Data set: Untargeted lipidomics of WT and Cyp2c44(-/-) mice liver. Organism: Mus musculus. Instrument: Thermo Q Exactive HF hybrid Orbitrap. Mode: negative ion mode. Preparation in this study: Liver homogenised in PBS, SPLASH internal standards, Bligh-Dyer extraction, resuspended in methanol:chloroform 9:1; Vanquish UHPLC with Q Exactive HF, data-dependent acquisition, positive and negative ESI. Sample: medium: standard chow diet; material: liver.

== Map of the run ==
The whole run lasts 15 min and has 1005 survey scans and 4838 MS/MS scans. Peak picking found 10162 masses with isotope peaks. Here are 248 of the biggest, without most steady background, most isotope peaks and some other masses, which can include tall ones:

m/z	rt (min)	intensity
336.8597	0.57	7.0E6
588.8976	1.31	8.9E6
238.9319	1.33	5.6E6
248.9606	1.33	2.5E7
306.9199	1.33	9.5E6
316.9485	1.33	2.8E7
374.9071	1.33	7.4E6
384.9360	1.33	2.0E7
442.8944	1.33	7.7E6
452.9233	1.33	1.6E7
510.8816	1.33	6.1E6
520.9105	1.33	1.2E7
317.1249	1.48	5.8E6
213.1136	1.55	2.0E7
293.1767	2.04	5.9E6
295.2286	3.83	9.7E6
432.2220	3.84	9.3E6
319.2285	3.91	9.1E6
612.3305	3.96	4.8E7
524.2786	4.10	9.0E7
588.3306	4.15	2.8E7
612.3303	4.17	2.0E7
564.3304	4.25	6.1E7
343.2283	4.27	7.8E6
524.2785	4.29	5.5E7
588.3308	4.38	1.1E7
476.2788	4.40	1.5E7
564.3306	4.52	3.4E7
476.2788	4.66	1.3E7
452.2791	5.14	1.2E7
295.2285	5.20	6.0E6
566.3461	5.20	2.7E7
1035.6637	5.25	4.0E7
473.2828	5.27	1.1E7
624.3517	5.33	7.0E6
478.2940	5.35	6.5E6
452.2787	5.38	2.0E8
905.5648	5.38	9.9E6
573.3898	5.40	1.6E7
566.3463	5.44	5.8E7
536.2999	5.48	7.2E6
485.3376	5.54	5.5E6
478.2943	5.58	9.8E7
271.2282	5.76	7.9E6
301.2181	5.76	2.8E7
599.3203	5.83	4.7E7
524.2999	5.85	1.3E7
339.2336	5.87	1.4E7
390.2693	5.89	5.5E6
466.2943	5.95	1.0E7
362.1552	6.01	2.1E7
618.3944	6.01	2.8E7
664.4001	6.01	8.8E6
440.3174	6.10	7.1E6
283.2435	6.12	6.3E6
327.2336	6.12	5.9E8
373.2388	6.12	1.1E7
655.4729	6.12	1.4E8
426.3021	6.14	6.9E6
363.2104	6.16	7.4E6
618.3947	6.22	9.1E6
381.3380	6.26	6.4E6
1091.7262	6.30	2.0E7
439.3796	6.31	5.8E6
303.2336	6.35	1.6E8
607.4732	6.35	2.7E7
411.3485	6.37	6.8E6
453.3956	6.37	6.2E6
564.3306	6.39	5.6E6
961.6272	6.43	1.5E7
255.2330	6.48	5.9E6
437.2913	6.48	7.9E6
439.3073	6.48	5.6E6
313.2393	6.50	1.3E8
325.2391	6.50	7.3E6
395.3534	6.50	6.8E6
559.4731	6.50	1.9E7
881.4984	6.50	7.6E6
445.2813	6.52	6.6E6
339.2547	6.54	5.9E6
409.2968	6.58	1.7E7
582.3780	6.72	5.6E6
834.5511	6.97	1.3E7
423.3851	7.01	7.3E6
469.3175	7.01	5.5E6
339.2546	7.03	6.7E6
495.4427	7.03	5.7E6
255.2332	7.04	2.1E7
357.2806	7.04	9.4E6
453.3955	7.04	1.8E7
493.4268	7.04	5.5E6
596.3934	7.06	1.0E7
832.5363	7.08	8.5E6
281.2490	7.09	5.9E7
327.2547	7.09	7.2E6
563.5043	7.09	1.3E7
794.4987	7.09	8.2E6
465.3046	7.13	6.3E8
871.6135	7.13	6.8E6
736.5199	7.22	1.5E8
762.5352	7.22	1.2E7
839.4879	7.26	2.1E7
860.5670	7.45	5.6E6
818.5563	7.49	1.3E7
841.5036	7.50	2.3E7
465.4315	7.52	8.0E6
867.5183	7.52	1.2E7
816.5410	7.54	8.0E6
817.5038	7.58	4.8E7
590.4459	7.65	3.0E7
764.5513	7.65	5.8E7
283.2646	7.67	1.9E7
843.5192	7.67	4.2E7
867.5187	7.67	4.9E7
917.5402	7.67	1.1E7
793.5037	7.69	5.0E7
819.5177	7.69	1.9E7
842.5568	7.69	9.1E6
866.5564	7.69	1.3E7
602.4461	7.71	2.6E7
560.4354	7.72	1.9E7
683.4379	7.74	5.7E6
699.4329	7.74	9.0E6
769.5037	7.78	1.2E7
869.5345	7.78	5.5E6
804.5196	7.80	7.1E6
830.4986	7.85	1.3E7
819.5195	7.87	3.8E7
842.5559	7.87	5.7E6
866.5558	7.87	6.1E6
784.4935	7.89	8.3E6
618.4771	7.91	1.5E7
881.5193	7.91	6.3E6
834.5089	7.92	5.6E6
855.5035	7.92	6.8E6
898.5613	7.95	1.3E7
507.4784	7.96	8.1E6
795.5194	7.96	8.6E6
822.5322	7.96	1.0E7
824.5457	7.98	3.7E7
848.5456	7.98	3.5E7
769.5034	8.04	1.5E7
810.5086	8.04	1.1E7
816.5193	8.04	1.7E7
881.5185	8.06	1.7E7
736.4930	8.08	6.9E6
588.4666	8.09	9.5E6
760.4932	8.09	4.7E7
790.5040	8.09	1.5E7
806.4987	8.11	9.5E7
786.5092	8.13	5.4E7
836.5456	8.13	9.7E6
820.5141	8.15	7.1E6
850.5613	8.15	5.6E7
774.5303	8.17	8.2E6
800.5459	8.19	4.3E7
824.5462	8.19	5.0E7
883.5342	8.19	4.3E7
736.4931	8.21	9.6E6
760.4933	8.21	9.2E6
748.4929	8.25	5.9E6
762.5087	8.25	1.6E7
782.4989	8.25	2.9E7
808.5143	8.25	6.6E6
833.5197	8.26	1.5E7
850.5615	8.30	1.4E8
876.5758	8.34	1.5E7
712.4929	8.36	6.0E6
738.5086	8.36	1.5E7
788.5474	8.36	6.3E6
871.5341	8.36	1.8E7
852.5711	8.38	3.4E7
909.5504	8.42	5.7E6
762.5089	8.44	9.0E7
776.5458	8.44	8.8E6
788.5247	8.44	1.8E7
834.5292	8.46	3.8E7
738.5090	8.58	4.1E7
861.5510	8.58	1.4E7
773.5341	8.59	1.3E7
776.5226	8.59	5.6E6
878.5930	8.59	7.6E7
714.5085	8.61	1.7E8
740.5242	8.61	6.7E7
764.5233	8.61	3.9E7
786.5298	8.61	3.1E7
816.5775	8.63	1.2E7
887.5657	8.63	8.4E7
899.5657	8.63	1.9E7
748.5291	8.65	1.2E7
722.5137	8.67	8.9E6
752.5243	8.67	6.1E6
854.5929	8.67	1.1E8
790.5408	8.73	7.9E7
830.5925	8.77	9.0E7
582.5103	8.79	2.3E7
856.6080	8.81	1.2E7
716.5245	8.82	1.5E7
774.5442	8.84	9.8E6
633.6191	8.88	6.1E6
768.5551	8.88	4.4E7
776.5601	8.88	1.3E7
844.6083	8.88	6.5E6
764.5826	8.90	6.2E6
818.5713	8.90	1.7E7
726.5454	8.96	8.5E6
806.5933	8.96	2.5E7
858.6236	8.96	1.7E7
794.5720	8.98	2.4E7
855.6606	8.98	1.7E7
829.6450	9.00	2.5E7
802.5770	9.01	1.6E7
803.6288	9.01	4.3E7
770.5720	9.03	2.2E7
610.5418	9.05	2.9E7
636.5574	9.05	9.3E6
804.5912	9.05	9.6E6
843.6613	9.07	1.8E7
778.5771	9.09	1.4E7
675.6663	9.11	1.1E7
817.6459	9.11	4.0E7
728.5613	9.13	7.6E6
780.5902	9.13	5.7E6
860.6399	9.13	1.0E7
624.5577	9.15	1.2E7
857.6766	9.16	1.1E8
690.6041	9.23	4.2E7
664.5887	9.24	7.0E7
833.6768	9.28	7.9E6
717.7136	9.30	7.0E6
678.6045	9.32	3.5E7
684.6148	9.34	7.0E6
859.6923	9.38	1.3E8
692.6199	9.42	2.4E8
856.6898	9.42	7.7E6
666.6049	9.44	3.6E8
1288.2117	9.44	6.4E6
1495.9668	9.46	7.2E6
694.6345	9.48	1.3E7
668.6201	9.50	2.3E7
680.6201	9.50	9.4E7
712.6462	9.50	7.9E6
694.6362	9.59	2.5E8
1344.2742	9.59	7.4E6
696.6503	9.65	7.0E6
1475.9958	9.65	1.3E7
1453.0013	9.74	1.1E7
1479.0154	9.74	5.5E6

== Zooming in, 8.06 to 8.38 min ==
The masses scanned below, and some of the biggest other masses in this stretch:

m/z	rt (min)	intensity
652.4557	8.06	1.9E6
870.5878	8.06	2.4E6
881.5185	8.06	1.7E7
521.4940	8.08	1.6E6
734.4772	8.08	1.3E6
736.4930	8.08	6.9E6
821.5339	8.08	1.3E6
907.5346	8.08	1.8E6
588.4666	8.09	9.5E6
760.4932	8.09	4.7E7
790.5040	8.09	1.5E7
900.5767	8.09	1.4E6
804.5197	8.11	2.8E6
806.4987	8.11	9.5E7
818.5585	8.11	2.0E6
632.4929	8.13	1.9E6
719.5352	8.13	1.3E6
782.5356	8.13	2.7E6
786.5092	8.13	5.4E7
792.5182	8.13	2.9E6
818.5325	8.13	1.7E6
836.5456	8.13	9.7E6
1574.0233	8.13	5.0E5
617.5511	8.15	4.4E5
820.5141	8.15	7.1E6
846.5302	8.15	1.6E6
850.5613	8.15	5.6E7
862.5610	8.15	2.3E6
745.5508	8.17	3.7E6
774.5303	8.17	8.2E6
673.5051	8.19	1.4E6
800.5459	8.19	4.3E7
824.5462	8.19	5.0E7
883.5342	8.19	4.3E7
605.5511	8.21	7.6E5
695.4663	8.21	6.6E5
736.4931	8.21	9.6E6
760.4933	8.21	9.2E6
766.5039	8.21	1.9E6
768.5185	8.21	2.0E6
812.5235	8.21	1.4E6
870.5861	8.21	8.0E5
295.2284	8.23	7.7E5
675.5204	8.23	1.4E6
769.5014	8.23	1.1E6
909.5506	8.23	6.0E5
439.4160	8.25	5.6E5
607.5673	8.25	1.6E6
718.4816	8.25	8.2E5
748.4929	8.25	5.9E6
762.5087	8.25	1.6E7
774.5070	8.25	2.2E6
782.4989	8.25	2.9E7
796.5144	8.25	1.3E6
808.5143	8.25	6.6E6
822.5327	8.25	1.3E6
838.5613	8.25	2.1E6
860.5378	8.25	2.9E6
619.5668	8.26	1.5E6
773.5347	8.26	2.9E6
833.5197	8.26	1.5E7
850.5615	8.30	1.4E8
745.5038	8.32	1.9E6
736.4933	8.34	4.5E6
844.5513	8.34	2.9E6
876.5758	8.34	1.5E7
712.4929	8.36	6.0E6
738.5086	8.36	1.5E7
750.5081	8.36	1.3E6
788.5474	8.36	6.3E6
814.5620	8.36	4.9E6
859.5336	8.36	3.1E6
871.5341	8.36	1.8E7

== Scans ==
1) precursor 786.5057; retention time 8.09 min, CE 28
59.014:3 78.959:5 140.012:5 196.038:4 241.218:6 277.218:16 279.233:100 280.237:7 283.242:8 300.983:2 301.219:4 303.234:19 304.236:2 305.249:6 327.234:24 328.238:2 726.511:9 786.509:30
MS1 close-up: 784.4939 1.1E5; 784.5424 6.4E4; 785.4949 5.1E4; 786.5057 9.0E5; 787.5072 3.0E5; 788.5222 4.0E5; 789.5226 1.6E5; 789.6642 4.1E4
phosphatidylethanolamine; PE 40:8; C45H74NO8P; [M-H]-. Sum composition; the individual chains are not resolved.
Assigned peaks: m/z 78.959 O3P- | m/z 140.012 C2H7NO4P- | m/z 241.218 C15H29O2- | m/z 277.218 C18H29O2- | m/z 279.233 C18H31O2- | m/z 303.234 C20H31O2- | m/z 305.249 C20H33O2- | m/z 327.234 C22H31O2- | m/z 786.509 C45H73NO8P- (precursor)

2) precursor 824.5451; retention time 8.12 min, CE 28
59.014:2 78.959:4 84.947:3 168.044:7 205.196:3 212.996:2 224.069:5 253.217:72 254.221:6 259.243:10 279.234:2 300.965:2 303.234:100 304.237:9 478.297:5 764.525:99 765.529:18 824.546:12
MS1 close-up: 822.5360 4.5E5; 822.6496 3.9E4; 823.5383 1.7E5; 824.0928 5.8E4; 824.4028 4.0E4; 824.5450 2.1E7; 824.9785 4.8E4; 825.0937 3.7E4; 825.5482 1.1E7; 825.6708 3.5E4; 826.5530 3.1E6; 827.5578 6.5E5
The fragments point to phosphatidylcholine: PC 16:1_20:4, C44H78NO8P, [M+HCOO]-.
Assigned peaks: m/z 78.959 O3P- | m/z 168.044 C4H11NO4P- | m/z 224.069 C7H15NO5P- | m/z 253.217 C16H29O2- | m/z 259.243 C19H31- | m/z 303.234 C20H31O2- | m/z 764.525 C43H75NO8P- (C2H4O2 lost) | m/z 824.546 C45H79NO10P- (precursor)

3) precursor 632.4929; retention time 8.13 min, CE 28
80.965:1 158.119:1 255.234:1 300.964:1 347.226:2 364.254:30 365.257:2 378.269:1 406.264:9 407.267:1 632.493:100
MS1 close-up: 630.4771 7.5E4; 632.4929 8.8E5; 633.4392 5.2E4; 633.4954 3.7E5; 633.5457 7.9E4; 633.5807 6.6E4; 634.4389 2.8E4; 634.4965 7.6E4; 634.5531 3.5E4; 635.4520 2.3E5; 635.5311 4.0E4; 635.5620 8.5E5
Ion C35H70NO6S-, likely [M-H]- of C35H71NO6S; structure open. Confidence 0.83. Likely class: Fatty Acyls.
Possible structures for C35H71NO6S [M-H]- (probability): CC(C)CCCCCCCCCCCCC(O)C(CS(=O)(=O)O)NC(=O)CC(O)CCCCCCCCCCCC(C)C (in silico) (19%) | not listed (81%)
Assigned peaks: m/z 347.226 C18H35O4S- | m/z 364.254 C18H38NO4S- | m/z 406.264 C20H40NO5S- | m/z 632.493 C35H70NO6S- (precursor)

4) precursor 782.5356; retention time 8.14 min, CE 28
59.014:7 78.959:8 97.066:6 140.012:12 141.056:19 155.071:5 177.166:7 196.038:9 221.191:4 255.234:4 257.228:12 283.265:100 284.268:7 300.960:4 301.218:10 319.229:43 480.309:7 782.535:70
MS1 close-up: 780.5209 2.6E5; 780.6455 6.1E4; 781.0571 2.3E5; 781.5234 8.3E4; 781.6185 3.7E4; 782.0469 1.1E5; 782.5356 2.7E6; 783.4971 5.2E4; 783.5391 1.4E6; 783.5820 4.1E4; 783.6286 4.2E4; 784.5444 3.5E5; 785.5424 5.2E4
Lipid PE 38:4;O (C43H78NO9P, [M-H]-); chains and positions are not fixed. Confidence 0.94.
Assigned peaks: m/z 59.014 C2H3O2- | m/z 78.959 O3P- | m/z 97.066 C6H9O- | m/z 140.012 C2H7NO4P- | m/z 141.056 C7H9O3- | m/z 155.071 C8H11O3- | m/z 177.166 C13H21- | m/z 196.038 C5H11NO5P- | m/z 255.234 C16H31O2- | m/z 257.228 C19H29- | m/z 283.265 C18H35O2- | m/z 301.218 C20H29O2- | m/z 319.229 C20H31O3- | m/z 480.309 C23H47NO7P- | m/z 782.535 C43H77NO9P- (precursor)

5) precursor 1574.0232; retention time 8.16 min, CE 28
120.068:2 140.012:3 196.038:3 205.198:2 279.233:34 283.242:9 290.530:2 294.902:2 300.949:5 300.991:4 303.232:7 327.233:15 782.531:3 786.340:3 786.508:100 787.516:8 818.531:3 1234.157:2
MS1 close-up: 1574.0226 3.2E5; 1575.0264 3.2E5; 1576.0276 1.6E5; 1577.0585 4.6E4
Elutes with scan 1, and together they fit one molecule, C45H74NO8P, as [M-H]- there and [2M-H]- here. That would make the ion C90H147N2O16P2-.

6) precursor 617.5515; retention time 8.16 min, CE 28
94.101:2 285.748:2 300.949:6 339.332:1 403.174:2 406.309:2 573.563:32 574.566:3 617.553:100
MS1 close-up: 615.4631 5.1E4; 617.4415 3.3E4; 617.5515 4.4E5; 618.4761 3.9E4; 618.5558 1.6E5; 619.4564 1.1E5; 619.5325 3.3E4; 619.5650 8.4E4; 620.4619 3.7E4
Best ion formula, uncertain: C40H73O4-. This scan alone may not settle the call. Confidence 0.84.
Possible structures for C40H74O4 [M-H]- (probability): 2-[(Z)-hexadec-7-enyl]-3-[(Z)-icos-11-enyl]butanedioic acid, CCCCCCCCC=CCCCCCCCCCCC(C(=O)O)C(CCCCCCC=CCCCCCCCC)C(=O)O (20%) | not listed (80%)
Assigned peaks: m/z 573.563 C39H73O2- (CO2 lost) | m/z 617.553 C40H73O4- (precursor)

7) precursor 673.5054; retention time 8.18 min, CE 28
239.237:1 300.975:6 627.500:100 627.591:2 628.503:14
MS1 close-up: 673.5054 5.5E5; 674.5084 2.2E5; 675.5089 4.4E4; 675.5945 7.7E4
Best ion formula, uncertain: C41H69O7-. Confidence 0.84.
Assigned peaks: m/z 627.500 C40H67O5- (CH2O2 lost)

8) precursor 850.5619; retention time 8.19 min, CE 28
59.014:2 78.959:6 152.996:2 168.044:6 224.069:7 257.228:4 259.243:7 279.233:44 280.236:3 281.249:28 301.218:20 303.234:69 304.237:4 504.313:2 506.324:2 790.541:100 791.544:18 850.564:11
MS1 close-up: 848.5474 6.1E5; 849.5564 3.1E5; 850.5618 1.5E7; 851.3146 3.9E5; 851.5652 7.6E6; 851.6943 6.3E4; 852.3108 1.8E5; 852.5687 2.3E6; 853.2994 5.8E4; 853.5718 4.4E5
PC 38:6, C46H80NO8P, [M+HCOO]-; phosphatidylcholine by its class-specific fragments. Only the total of carbons and double bonds is known.
Assigned peaks: m/z 78.959 O3P- | m/z 168.044 C4H11NO4P- | m/z 224.069 C7H15NO5P- | m/z 257.228 C19H29- | m/z 259.243 C19H31- | m/z 279.233 C18H31O2- | m/z 281.249 C18H33O2- | m/z 301.218 C20H29O2- | m/z 303.234 C20H31O2- | m/z 790.541 C45H77NO8P- (C2H4O2 lost) | m/z 850.564 C47H81NO10P- (precursor)

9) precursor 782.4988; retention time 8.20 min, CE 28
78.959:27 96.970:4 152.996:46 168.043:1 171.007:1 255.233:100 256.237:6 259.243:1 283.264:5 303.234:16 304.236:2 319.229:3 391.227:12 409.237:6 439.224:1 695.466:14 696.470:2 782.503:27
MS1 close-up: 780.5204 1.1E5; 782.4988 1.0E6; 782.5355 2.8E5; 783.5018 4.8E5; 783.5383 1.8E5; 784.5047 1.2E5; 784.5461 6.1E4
Level 3: PS 16:0_20:4 | C42H74NO10P | [M-H]-.
Assigned peaks: m/z 78.959 O3P- | m/z 96.970 H2O4P- | m/z 152.996 C3H6O5P- | m/z 255.233 C16H31O2- | m/z 283.264 C18H35O2- | m/z 303.234 C20H31O2- | m/z 391.227 C19H36O6P- | m/z 409.237 C19H38O7P- | m/z 695.466 C39H68O8P- (C3H5NO2 lost) | m/z 782.503 C42H73NO10P- (precursor)

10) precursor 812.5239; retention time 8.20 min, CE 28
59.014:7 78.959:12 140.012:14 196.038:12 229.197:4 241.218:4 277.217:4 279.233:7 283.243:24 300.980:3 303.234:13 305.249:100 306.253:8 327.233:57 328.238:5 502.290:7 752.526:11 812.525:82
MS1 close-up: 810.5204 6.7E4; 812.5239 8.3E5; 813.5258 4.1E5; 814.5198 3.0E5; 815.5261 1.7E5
PE 20:3_22:6, C47H76NO8P, [M-H]-; phosphatidylethanolamine by its class-specific fragments. Double-bond positions are not determined.
Assigned peaks: m/z 59.014 C2H3O2- | m/z 78.959 O3P- | m/z 140.012 C2H7NO4P- | m/z 196.038 C5H11NO5P- | m/z 229.197 C17H25- | m/z 241.218 C15H29O2- | m/z 277.217 C18H29O2- | m/z 279.233 C18H31O2- | m/z 283.243 C21H31- | m/z 303.234 C20H31O2- | m/z 305.249 C20H33O2- | m/z 327.233 C22H31O2- | m/z 812.525 C47H75NO8P- (precursor)

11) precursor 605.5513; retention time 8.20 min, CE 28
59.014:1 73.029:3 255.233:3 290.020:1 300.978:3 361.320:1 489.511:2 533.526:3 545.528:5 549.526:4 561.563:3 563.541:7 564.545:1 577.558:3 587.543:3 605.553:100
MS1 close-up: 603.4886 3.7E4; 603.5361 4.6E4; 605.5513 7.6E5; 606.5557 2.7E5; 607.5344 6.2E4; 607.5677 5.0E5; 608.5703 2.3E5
Best ion formula, uncertain: C39H73O4-. Confidence 0.80.
Assigned peaks: m/z 59.014 C2H3O2- | m/z 73.029 C3H5O2- | m/z 255.233 C16H31O2- | m/z 549.526 C36H69O3- (C3H4O lost) | m/z 561.563 C38H73O2- (CO2 lost) | m/z 563.541 C37H71O3- (C2H2O lost) | m/z 577.558 C38H73O3- (CO lost) | m/z 587.543 C39H71O3- (H2O lost) | m/z 605.553 C39H73O4- (precursor)

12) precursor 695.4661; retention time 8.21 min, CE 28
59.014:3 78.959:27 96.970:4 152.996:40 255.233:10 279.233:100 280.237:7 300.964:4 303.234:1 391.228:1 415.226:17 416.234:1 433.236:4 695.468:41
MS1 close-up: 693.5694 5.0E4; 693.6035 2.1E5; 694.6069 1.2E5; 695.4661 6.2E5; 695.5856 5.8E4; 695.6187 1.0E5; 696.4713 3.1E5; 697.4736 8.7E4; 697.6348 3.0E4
[M-H]- of PA 18:2_18:2, C39H69O8P (rule-based lipid annotation).
Assigned peaks: m/z 78.959 O3P- | m/z 152.996 C3H6O5P- | m/z 255.233 C16H31O2- | m/z 279.233 C18H31O2- | m/z 415.226 C21H36O6P- | m/z 695.468 C39H68O8P- (precursor)

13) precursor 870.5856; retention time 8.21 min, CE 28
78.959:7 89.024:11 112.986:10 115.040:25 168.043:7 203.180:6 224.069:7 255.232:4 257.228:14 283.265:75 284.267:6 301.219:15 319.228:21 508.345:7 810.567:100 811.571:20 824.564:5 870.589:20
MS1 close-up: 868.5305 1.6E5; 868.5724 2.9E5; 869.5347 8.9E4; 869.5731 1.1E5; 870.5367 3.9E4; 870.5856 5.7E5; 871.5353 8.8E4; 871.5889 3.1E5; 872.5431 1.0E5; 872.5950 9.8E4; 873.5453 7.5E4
Ion C47H85NO11P-, likely [M+HCOO]- of C46H84NO9P; structure open. Confidence 0.94. Likely class: Glycerophospholipids.
Assigned peaks: m/z 78.959 O3P- | m/z 89.024 C3H5O3- | m/z 115.040 C5H7O3- | m/z 168.043 C4H11NO4P- | m/z 203.180 C15H23- | m/z 224.069 C7H15NO5P- | m/z 255.232 C16H31O2- | m/z 257.228 C19H29- | m/z 283.265 C18H35O2- | m/z 301.219 C20H29O2- | m/z 319.228 C20H31O3- | m/z 810.567 C45H81NO9P- (C2H4O2 lost) | m/z 870.589 C47H85NO11P- (precursor)

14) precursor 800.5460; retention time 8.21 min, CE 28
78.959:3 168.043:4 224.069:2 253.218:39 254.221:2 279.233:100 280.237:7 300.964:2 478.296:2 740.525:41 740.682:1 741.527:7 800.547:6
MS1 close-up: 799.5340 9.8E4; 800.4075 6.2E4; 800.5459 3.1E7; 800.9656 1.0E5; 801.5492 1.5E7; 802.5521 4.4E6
Level 3: PC 16:1_18:2 | C42H78NO8P | [M+HCOO]-.
Assigned peaks: m/z 168.043 C4H11NO4P- | m/z 253.218 C16H29O2- | m/z 279.233 C18H31O2- | m/z 740.525 C41H75NO8P- (C2H4O2 lost) | m/z 800.547 C43H79NO10P- (precursor)

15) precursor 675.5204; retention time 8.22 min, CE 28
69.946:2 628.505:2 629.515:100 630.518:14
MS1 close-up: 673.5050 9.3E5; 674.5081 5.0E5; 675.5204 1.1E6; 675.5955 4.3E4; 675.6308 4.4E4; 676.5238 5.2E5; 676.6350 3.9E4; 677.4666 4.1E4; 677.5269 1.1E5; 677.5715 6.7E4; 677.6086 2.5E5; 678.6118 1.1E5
Ion formula C41H71O7-; adduct and structure open. Confidence 0.91.
Assigned peaks: m/z 629.515 C40H69O5- (CH2O2 lost)

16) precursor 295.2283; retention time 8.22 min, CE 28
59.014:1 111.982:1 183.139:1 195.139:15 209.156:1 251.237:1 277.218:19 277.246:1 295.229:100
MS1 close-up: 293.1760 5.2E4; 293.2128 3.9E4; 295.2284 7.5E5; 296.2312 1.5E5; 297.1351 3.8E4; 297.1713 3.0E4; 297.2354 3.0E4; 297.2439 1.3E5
Ion formula C18H31O3-; adduct and structure open. Possibly formed in the source. Confidence 1.00.
Assigned peaks: m/z 59.014 C2H3O2- | m/z 183.139 C11H19O2- | m/z 195.139 C12H19O2- | m/z 209.156 C13H21O2- (C5H10O lost) | m/z 277.218 C18H29O2- (H2O lost) | m/z 295.229 C18H31O3- (precursor)

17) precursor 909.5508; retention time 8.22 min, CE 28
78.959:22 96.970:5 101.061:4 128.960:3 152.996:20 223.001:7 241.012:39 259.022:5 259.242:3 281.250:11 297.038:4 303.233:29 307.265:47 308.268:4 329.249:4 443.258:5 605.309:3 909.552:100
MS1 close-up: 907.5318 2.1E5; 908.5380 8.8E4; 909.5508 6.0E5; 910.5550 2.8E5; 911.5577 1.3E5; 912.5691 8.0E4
[M-H]- of PI 20:2_20:4, C49H83O13P (rule-based lipid annotation). Double-bond positions are not determined.
Assigned peaks: m/z 78.959 O3P- | m/z 96.970 H2O4P- | m/z 101.061 C5H9O2- | m/z 152.996 C3H6O5P- | m/z 223.001 C6H8O7P- | m/z 241.012 C6H10O8P- | m/z 259.022 C6H12O9P- | m/z 281.250 C18H33O2- | m/z 297.038 C9H14O9P- | m/z 303.233 C20H31O2- | m/z 307.265 C20H35O2- | m/z 329.249 C22H33O2- | m/z 605.309 C29H50O11P- | m/z 909.552 C49H82O13P- (precursor)

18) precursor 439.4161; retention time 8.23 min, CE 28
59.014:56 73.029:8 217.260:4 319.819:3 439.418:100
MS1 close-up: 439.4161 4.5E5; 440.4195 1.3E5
Ion formula C28H55O3-; adduct and structure open. Confidence 0.95.
Assigned peaks: m/z 59.014 C2H3O2- | m/z 73.029 C3H5O2- | m/z 439.418 C28H55O3- (precursor)

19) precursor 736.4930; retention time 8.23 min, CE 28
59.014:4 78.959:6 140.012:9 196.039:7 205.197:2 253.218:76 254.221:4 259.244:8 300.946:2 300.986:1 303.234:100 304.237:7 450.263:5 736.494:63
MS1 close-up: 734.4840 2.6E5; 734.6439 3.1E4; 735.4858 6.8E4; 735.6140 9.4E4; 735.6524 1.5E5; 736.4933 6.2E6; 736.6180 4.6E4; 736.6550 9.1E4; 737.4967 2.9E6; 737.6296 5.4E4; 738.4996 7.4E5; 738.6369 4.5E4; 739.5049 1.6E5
Level 3: PE 16:1_20:4 | C41H72NO8P | [M-H]-.
Assigned peaks: m/z 59.014 C2H3O2- | m/z 78.959 O3P- | m/z 140.012 C2H7NO4P- | m/z 196.039 C5H11NO5P- | m/z 253.218 C16H29O2- | m/z 259.244 C19H31- | m/z 303.234 C20H31O2- | m/z 450.263 C21H41NO7P- | m/z 736.494 C41H71NO8P- (precursor)

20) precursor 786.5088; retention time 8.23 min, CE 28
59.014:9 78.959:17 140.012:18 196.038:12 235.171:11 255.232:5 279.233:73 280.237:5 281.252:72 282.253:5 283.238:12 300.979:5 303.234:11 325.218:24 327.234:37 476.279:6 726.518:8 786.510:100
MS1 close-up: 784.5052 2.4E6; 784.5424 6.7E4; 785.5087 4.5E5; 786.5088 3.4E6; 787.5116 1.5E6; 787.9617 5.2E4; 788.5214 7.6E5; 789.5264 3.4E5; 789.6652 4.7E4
phosphatidylethanolamine; PE 18:2_22:6; C45H74NO8P; [M-H]-.
Assigned peaks: m/z 59.014 C2H3O2- | m/z 78.959 O3P- | m/z 140.012 C2H7NO4P- | m/z 196.038 C5H11NO5P- | m/z 235.171 C15H23O2- | m/z 255.232 C16H31O2- | m/z 279.233 C18H31O2- | m/z 303.234 C20H31O2- | m/z 325.218 C22H29O2- | m/z 327.234 C22H31O2- | m/z 476.279 C23H43NO7P- | m/z 786.510 C45H73NO8P- (precursor)

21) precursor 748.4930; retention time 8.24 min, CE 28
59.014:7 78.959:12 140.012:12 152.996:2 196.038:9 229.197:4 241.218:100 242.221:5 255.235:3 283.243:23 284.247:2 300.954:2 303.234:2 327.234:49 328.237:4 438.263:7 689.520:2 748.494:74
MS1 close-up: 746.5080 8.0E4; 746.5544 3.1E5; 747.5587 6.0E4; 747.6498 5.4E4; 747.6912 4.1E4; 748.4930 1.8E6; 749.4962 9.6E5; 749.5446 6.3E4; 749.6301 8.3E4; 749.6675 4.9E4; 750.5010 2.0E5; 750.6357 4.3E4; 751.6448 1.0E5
Level 3: PE 15:0_22:6 | C42H72NO8P | [M-H]-.
Assigned peaks: m/z 59.014 C2H3O2- | m/z 78.959 O3P- | m/z 140.012 C2H7NO4P- | m/z 196.038 C5H11NO5P- | m/z 229.197 C17H25- | m/z 241.218 C15H29O2- | m/z 283.243 C21H31- | m/z 327.234 C22H31O2- | m/z 438.263 C20H41NO7P- | m/z 748.494 C42H71NO8P- (precursor)

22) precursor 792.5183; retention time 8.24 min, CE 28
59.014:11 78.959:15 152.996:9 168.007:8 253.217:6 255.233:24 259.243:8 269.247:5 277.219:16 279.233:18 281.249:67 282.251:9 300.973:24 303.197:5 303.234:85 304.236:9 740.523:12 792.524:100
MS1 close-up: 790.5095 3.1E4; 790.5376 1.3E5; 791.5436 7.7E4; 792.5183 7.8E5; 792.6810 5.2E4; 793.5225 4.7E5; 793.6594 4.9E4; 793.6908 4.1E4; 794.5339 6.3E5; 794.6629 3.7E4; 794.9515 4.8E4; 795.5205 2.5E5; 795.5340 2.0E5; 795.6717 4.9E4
Best ion formula, uncertain: C44H75NO9P-. Another ion of the same compound would help confirm this. Confidence 0.61.
Assigned peaks: m/z 59.014 C2H3O2- | m/z 78.959 O3P- | m/z 152.996 C3H6O5P- | m/z 168.007 C3H7NO5P- | m/z 255.233 C16H31O2- | m/z 259.243 C19H31- | m/z 277.219 C18H29O2- | m/z 279.233 C18H31O2- | m/z 281.249 C18H33O2- | m/z 303.197 C19H27O3- | m/z 303.234 C20H31O2- | m/z 792.524 C44H75NO9P- (precursor)

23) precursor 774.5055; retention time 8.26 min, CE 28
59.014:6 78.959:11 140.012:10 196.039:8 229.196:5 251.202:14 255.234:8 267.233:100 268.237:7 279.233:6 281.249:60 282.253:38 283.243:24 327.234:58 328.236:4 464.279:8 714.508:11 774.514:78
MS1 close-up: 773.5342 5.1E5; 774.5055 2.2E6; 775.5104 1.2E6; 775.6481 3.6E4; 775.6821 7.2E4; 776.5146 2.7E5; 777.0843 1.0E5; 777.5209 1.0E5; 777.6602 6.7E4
phosphatidylethanolamine; PE 17:1_22:6; C44H74NO8P; [M-H]-.
Assigned peaks: m/z 59.014 C2H3O2- | m/z 78.959 O3P- | m/z 140.012 C2H7NO4P- | m/z 196.039 C5H11NO5P- | m/z 229.196 C17H25- | m/z 251.202 C16H27O2- | m/z 255.234 C16H31O2- | m/z 267.233 C17H31O2- | m/z 279.233 C18H31O2- | m/z 281.249 C18H33O2- | m/z 283.243 C21H31- | m/z 327.234 C22H31O2- | m/z 464.279 C22H43NO7P- | m/z 774.514 C44H73NO8P- (precursor)

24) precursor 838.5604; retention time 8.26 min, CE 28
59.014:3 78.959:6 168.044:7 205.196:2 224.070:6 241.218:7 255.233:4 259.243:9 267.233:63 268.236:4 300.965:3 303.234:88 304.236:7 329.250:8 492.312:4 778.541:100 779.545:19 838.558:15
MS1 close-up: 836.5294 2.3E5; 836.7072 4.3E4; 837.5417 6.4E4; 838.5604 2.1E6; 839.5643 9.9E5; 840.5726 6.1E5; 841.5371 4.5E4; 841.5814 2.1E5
Fragments are those of a phosphatidylcholine. Mass fits PC 17:1_20:4, C45H80NO8P, as [M+HCOO]-. Chain lengths come from the fragments; sn-positions and double-bond positions are open.
Assigned peaks: m/z 78.959 O3P- | m/z 168.044 C4H11NO4P- | m/z 224.070 C7H15NO5P- | m/z 241.218 C15H29O2- | m/z 255.233 C16H31O2- | m/z 259.243 C19H31- | m/z 267.233 C17H31O2- | m/z 303.234 C20H31O2- | m/z 329.250 C22H33O2- | m/z 778.541 C44H77NO8P- (C2H4O2 lost) | m/z 838.558 C46H81NO10P- (precursor)

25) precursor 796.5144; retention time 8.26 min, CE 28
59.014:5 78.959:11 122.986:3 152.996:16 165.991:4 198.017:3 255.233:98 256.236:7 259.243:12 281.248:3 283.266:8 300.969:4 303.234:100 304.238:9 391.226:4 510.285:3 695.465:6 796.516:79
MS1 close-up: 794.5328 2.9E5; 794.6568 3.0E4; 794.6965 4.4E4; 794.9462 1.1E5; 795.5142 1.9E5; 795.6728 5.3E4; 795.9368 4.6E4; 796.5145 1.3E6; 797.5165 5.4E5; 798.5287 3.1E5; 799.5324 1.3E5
Probably PS 37:4, C43H76NO10P, as [M-H]-. Confidence 0.89.
Assigned peaks: m/z 59.014 C2H3O2- | m/z 78.959 O3P- | m/z 152.996 C3H6O5P- | m/z 165.991 C3H5NO5P- | m/z 255.233 C16H31O2- | m/z 259.243 C19H31- | m/z 303.234 C20H31O2- | m/z 695.465 C39H68O8P- | m/z 796.516 C43H75NO10P- (precursor)

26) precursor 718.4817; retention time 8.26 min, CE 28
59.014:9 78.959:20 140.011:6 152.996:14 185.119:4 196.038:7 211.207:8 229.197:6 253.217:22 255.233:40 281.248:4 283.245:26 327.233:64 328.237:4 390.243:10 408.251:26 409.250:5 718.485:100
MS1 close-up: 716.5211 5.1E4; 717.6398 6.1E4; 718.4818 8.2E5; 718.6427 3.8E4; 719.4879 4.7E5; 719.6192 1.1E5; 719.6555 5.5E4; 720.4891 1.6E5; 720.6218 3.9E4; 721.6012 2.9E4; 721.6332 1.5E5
Probably PE O-36:7, C41H70NO7P, as [M-H]-. Confidence 0.88.
Assigned peaks: m/z 59.014 C2H3O2- | m/z 78.959 O3P- | m/z 140.011 C2H7NO4P- | m/z 152.996 C3H6O5P- | m/z 185.119 C10H17O3- | m/z 196.038 C5H11NO5P- | m/z 211.207 C14H27O- | m/z 229.197 C17H25- | m/z 253.217 C16H29O2- | m/z 255.233 C16H31O2- | m/z 327.233 C22H31O2- | m/z 408.251 C19H39NO6P- | m/z 718.485 C41H69NO7P- (precursor)

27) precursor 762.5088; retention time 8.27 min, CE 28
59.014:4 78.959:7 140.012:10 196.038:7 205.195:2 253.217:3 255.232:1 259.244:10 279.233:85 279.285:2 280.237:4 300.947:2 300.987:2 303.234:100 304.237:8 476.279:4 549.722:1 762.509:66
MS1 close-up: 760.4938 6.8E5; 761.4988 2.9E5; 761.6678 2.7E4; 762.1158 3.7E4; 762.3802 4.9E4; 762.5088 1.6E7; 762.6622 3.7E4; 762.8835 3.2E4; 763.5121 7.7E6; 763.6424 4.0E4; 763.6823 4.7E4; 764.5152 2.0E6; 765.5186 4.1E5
Level 3: PE 18:2_20:4 | C43H74NO8P | [M-H]-.
Assigned peaks: m/z 59.014 C2H3O2- | m/z 78.959 O3P- | m/z 140.012 C2H7NO4P- | m/z 196.038 C5H11NO5P- | m/z 259.244 C19H31- | m/z 279.233 C18H31O2- | m/z 303.234 C20H31O2- | m/z 476.279 C23H43NO7P- | m/z 762.509 C43H73NO8P- (precursor)

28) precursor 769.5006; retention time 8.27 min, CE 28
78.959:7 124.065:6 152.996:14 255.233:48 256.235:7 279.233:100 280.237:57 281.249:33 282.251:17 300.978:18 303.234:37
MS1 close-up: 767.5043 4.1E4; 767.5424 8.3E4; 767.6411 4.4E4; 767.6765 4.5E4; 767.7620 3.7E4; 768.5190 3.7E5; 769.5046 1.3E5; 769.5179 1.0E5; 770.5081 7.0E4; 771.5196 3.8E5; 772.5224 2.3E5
Lipid: PG 36:4 (C42H75O10P, [M-H]-).
Assigned peaks: m/z 78.959 O3P- | m/z 152.996 C3H6O5P- | m/z 255.233 C16H31O2- | m/z 279.233 C18H31O2- | m/z 281.249 C18H33O2- | m/z 303.234 C20H31O2-

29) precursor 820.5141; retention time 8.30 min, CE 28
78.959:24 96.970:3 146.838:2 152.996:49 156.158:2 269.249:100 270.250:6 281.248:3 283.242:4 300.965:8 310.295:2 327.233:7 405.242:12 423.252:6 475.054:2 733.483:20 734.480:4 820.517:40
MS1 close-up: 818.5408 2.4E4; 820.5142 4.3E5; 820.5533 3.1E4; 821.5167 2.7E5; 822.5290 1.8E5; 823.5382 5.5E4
[M-H]- of PS 17:0_22:6, C45H76NO10P (rule-based lipid annotation).
Assigned peaks: m/z 78.959 O3P- | m/z 152.996 C3H6O5P- | m/z 269.249 C17H33O2- | m/z 327.233 C22H31O2- | m/z 405.242 C20H38O6P- | m/z 423.252 C20H40O7P- | m/z 733.483 C42H70O8P- (C3H5NO2 lost) | m/z 820.517 C45H75NO10P- (precursor)

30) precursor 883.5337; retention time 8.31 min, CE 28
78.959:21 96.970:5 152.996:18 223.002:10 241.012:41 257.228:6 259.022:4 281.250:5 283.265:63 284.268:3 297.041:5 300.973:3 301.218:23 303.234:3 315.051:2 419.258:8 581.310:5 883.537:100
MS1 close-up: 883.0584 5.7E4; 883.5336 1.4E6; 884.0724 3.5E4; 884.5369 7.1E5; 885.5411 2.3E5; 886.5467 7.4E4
Level 3: PI 18:0_20:5 | C47H81O13P | [M-H]-.
Assigned peaks: m/z 78.959 O3P- | m/z 96.970 H2O4P- | m/z 152.996 C3H6O5P- | m/z 223.002 C6H8O7P- | m/z 241.012 C6H10O8P- | m/z 257.228 C19H29- | m/z 259.022 C6H12O9P- | m/z 281.250 C18H33O2- | m/z 283.265 C18H35O2- | m/z 297.041 C16H9O6- | m/z 301.218 C20H29O2- | m/z 303.234 C20H31O2- | m/z 581.310 C27H50O11P- | m/z 883.537 C47H80O13P- (precursor)

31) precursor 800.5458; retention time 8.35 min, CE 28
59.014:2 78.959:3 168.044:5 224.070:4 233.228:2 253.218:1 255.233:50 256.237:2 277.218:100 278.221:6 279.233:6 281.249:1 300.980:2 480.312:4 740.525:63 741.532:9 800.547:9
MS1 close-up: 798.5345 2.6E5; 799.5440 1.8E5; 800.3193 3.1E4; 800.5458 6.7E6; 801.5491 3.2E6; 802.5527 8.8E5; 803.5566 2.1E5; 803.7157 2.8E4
phosphatidylcholine; PC 16:0_18:3; C42H78NO8P; [M+HCOO]-.
Assigned peaks: m/z 168.044 C4H11NO4P- | m/z 255.233 C16H31O2- | m/z 277.218 C18H29O2- | m/z 279.233 C18H31O2- | m/z 740.525 C41H75NO8P- (C2H4O2 lost) | m/z 800.547 C43H79NO10P- (precursor)

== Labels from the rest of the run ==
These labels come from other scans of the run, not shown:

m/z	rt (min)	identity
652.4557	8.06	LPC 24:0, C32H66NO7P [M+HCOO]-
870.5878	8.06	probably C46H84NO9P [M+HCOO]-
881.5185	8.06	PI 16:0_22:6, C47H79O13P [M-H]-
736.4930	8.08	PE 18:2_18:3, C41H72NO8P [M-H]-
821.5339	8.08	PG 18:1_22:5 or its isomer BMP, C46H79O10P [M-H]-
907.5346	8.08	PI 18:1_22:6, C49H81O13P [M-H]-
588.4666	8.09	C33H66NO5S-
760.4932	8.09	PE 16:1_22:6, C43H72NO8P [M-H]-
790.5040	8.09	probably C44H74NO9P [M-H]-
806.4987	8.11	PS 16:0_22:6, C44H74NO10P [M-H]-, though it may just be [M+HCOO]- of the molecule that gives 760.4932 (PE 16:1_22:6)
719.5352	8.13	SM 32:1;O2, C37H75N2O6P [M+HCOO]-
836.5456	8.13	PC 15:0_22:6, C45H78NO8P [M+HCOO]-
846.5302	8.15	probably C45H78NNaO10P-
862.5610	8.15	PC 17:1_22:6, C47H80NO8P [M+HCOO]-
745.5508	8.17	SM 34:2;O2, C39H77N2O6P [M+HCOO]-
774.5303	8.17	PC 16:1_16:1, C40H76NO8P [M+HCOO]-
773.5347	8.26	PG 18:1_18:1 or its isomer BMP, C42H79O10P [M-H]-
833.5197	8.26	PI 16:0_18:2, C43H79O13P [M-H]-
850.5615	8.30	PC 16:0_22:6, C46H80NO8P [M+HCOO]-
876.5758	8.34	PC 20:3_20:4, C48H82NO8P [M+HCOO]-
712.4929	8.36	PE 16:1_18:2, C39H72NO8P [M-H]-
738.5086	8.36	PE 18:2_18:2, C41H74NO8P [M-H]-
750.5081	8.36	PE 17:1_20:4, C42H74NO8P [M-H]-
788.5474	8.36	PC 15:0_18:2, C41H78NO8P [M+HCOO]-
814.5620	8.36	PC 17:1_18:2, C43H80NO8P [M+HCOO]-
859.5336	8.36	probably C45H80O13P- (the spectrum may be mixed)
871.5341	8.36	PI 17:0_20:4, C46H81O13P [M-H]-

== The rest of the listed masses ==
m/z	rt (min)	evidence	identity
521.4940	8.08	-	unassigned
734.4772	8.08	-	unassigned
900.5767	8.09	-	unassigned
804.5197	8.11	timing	probably [M+Na-2H]- of the molecule that gives 782.5356 (PE 38:4;O)
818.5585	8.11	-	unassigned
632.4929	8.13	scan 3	probably C35H71NO6S [M-H]-
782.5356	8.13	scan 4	PE 38:4;O, C43H78NO9P [M-H]-
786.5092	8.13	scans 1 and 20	PE 40:8, C45H74NO8P [M-H]-
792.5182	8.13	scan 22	tentatively C44H75NO9P-
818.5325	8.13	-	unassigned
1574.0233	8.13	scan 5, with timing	probably [2M-H]- of the molecule that gives 786.5092 (PE 40:8)
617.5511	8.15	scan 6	tentatively C40H73O4-
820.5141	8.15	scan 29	PS 17:0_22:6, C45H76NO10P [M-H]-
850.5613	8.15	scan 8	PC 38:6, C46H80NO8P [M+HCOO]-
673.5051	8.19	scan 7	tentatively C41H69O7-
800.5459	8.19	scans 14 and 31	PC 16:1_18:2, C42H78NO8P [M+HCOO]-
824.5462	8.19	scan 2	PC 16:1_20:4, C44H78NO8P [M+HCOO]-
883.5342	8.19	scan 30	PI 18:0_20:5, C47H81O13P [M-H]-
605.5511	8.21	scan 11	tentatively C39H73O4-
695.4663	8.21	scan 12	PA 18:2_18:2, C39H69O8P [M-H]-
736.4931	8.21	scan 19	PE 16:1_20:4, C41H72NO8P [M-H]-
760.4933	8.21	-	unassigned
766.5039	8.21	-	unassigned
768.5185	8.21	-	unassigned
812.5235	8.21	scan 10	PE 20:3_22:6, C47H76NO8P [M-H]-
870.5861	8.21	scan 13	probably C46H84NO9P [M+HCOO]-
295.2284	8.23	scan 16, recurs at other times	C18H31O3- (perhaps background, or a peak's tail)
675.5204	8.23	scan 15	C41H71O7-
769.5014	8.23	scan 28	PG 36:4 or its isomer BMP, C42H75O10P [M-H]-
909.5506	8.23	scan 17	PI 20:2_20:4, C49H83O13P [M-H]-
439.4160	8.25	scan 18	C28H55O3-
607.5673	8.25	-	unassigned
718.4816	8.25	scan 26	likely PE O-36:7, C41H70NO7P [M-H]-
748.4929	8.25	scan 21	PE 15:0_22:6, C42H72NO8P [M-H]-
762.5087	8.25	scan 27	PE 18:2_20:4, C43H74NO8P [M-H]-
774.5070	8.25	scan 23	PE 17:1_22:6, C44H74NO8P [M-H]-
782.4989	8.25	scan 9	PS 16:0_20:4, C42H74NO10P [M-H]-
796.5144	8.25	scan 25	likely PS 37:4, C43H76NO10P [M-H]-
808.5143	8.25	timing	probably [M+HCOO]- of the molecule that gives 762.5087 (PE 18:2_20:4)
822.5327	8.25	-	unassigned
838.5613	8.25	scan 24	PC 17:1_20:4, C45H80NO8P [M+HCOO]-
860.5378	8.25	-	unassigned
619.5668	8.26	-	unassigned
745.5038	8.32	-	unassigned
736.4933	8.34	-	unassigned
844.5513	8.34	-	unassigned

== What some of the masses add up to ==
- At 8.13 min, 2 masses probably come from one molecule, PE 40:8 (C45H74NO8P): 786.5092 [M-H]- and 1574.0233 [2M-H]-.
- At 8.13 min, 2 masses probably come from one molecule, PE 38:4;O (C43H78NO9P): 782.5356 [M-H]- and 804.5197 [M+Na-2H]-.
- At 8.25 min, 2 masses probably come from one molecule, PE 18:2_20:4 (C43H74NO8P): 762.5087 [M-H]- and 808.5143 [M+HCOO]-.